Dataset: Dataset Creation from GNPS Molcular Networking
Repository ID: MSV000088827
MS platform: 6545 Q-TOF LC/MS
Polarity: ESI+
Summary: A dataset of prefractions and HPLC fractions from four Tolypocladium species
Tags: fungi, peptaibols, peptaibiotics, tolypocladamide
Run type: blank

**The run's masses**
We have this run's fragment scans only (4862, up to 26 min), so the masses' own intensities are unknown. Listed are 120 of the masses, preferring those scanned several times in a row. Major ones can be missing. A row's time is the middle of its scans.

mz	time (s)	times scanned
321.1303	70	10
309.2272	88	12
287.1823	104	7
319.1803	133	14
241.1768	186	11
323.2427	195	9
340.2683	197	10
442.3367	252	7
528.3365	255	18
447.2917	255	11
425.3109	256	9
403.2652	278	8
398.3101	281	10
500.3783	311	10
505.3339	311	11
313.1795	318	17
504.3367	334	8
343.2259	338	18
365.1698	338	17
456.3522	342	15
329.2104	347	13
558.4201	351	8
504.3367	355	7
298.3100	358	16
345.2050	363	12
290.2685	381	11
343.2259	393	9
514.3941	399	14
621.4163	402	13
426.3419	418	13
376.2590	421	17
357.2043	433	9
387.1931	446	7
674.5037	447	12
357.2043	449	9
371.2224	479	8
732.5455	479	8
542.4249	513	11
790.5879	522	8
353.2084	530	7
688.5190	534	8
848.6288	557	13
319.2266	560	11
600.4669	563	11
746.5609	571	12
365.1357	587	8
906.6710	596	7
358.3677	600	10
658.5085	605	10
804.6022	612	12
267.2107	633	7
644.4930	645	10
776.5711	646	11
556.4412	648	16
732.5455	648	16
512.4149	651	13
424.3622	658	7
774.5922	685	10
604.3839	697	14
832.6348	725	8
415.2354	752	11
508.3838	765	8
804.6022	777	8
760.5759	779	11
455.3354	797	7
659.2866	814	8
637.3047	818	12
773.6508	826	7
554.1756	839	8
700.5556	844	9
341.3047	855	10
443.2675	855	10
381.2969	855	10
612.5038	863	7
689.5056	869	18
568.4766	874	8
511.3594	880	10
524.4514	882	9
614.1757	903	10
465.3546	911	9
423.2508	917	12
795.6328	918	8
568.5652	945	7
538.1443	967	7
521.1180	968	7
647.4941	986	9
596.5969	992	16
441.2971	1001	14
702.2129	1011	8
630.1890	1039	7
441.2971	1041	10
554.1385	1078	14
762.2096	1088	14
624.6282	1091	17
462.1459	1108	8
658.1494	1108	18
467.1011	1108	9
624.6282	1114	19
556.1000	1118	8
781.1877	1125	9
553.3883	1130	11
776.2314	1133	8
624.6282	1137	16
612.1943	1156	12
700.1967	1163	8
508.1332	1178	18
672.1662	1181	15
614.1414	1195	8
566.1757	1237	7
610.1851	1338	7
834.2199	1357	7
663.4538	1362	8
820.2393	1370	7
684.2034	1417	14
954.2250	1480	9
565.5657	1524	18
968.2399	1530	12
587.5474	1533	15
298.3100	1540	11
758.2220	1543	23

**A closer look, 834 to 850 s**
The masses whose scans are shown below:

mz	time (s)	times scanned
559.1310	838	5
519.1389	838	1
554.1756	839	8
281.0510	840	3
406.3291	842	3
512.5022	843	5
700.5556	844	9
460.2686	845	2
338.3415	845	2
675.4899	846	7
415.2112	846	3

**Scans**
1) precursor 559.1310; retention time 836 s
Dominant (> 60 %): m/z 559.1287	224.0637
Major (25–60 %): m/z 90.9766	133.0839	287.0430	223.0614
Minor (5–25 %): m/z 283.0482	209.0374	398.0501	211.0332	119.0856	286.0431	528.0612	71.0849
By mass alone: 119.0856 C9H11+, 71.0849 C5H11+. No formula scored well. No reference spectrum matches.

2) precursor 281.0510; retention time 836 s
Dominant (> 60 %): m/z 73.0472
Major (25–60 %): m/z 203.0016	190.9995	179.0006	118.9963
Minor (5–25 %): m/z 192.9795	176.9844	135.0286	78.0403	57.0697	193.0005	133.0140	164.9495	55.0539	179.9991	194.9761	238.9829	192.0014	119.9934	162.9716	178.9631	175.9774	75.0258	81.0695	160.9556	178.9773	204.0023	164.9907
Likely siloxane background ion. This scan alone may not settle the call. Estimated probability 0.93.

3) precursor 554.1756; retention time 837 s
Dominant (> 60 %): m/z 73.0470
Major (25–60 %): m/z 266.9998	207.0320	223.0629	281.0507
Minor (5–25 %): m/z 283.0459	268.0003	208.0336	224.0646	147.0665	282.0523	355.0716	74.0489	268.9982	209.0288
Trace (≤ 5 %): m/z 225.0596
Likely siloxane background ion. Estimated probability 0.95.

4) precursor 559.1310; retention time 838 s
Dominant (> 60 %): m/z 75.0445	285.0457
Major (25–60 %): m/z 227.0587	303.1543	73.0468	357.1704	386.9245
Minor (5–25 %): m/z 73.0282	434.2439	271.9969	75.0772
By mass alone: 75.0445 C3H7O2+, 73.0282 C3H5O2+. No formula scored well. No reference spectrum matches.

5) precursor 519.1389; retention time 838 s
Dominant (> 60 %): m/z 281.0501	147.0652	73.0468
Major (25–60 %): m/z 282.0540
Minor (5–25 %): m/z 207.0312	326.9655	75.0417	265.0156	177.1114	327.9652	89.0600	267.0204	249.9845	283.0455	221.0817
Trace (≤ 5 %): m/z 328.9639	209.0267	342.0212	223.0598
Likely siloxane background ion. Estimated probability 0.95.

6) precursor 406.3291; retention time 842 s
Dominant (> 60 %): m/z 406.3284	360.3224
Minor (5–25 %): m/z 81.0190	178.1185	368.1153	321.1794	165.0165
Ion formula probably C23H45NNaO3+. Another ion of the same compound would help confirm this. Estimated probability 0.68.
Annotated peaks:
406.3284 precursor
360.3224 C22H43NNaO+ loss of CH2O2

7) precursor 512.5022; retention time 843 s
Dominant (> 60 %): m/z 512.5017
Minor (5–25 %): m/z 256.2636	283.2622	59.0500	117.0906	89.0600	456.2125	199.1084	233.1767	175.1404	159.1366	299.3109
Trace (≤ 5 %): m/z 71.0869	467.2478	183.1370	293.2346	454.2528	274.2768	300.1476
Ion formula probably C32H66NO3+. Estimated probability 0.55.
Annotated peaks:
512.5017 precursor
283.2622 C18H35O2+
256.2636 C16H34NO+
183.1370 C11H19O2+
117.0906 C6H13O2+
59.0500 C3H7O+

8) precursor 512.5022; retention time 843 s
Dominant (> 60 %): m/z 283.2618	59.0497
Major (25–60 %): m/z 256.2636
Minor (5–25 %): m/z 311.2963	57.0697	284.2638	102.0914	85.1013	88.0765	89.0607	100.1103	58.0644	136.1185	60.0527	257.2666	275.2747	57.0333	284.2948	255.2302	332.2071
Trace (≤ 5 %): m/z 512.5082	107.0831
Ion formula probably C32H66NO3+. This scan alone may not settle the call. Estimated probability 0.86.
Annotated peaks:
512.5082 precursor
284.2948 C18H38NO+
283.2618 C18H35O2+
256.2636 C16H34NO+
255.2302 C16H31O2+
85.1013 C6H13+
59.0497 C3H7O+
57.0697 C4H9+
57.0333 C3H5O+

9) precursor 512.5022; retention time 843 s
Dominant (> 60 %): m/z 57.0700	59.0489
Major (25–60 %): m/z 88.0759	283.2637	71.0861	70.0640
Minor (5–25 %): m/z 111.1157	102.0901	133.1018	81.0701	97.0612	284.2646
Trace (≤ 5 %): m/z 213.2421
Ion formula probably C32H66NO3+. Estimated probability 0.68.
Annotated peaks:
283.2637 C18H35O2+
133.1018 C10H13+
111.1157 C8H15+
88.0759 C4H10NO+
81.0701 C6H9+
71.0861 C5H11+
70.0640 C4H8N+
59.0489 C3H7O+
57.0700 C4H9+

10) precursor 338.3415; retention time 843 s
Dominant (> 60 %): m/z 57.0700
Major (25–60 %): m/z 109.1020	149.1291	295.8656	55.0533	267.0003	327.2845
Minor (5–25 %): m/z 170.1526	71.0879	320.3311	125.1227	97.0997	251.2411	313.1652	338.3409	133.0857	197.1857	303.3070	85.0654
Ion formula probably C22H44NO+.

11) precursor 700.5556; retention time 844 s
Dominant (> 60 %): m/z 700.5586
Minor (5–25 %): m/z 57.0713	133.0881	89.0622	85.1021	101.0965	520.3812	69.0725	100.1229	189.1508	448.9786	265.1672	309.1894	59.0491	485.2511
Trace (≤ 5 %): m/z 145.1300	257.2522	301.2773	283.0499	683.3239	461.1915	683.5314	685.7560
Ion formula probably C36H78NO11+.

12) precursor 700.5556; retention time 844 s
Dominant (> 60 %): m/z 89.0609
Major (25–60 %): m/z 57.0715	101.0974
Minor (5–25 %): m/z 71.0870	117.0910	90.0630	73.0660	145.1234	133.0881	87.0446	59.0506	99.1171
Ion formula probably C36H78NO11+. This scan alone may not settle the call.

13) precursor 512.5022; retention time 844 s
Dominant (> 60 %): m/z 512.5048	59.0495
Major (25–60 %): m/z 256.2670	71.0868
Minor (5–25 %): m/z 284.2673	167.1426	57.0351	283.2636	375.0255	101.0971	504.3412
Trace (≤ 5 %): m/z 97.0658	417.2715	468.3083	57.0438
Ion formula probably C32H66NO3+. This scan alone may not settle the call.

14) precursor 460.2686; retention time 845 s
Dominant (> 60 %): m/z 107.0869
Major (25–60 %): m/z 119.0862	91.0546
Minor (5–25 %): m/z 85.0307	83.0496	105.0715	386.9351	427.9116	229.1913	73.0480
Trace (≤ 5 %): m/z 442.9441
By mass alone: 119.0862 C9H11+, 91.0546 C7H7+, 83.0496 C5H7O+. No formula scored well. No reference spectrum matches.

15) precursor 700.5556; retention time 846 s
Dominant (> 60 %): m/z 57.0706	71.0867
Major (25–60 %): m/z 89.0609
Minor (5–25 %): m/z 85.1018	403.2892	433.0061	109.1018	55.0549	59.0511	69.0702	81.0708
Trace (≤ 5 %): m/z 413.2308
C36H78NO11+; most likely C36H74O11 as [M+NH4]+. No structure assigned.

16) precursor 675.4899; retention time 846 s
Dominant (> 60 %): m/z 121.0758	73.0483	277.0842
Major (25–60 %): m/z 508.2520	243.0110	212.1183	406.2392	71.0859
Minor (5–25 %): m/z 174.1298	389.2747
By mass alone: 121.0758 C7H9N2+, 71.0859 C5H11+. No formula scored well. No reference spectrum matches.

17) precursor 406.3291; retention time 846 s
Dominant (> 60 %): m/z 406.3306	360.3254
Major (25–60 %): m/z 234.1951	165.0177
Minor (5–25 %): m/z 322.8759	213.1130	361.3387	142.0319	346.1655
Ion formula probably C23H45NNaO3+. Another ion of the same compound would help confirm this.

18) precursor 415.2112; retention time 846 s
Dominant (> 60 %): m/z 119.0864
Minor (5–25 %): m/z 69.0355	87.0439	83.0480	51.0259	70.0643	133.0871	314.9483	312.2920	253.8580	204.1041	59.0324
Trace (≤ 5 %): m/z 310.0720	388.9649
Ion formula probably C24H31O6+.

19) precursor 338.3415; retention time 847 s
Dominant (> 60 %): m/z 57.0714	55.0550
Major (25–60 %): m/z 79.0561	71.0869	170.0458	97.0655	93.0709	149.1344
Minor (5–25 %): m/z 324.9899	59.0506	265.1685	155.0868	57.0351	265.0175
Ion formula probably C22H44NO+. This scan alone may not settle the call. Some main peaks are unassigned, so the spectrum may be mixed.

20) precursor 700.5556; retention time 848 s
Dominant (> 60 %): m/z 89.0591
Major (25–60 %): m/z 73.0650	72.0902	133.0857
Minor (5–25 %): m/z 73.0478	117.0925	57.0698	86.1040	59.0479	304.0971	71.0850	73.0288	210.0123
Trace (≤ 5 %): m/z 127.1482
C36H78NO11+; most likely C36H74O11 as [M+NH4]+. No structure assigned. Estimated probability 0.80. Likely class: Organooxygen compounds.
Annotated peaks:
133.0857 C6H13O3+
127.1482 C9H19+
89.0591 C4H9O2+
73.0650 C4H9O+
73.0288 C3H5O2+
71.0850 C5H11+
57.0698 C4H9+
Chance of each structure for C36H74O11 [M+NH4]+:
CCCCCCCCCCCCCCCCOCCOCCOCCOCCOCCOCCOCCOCCOCCOCCO (46%)
other (54%)

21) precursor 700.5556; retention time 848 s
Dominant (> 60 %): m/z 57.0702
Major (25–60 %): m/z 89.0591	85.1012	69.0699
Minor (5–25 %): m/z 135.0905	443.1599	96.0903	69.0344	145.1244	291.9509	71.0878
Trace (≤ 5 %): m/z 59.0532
Likely CCCCCCCCCCCCCCCCOCCOCCOCCOCCOCCOCCOCCOCCOCCOCCO or a close isomer (C36H74O11, [M+NH4]+). Estimated probability 0.72. Likely class: Organooxygen compounds.
Annotated peaks:
89.0591 C4H9O2+
85.1012 C6H13+
69.0699 C5H9+
69.0344 C4H5O+
57.0702 C4H9+

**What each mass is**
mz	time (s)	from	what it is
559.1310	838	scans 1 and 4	unknown
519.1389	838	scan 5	probably a siloxane background ion
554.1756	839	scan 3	probably a siloxane background ion
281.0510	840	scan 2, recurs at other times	probably a siloxane background ion (perhaps background, or a peak's tail)
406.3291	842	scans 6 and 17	tentatively C23H45NNaO3+
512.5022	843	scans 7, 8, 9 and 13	tentatively C32H66NO3+
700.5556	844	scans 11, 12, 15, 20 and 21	likely CCCCCCCCCCCCCCCCOCCOCCOCCOCCOCCOCCOCCOCCOCCOCCO or an isomer, C36H74O11 [M+NH4]+, usually a lab contaminant
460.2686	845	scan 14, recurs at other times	unknown (perhaps background, or a peak's tail)
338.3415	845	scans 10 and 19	tentatively C22H44NO+
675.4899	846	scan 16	unknown
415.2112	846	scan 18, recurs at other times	tentatively C24H31O6+ (perhaps background, or a peak's tail)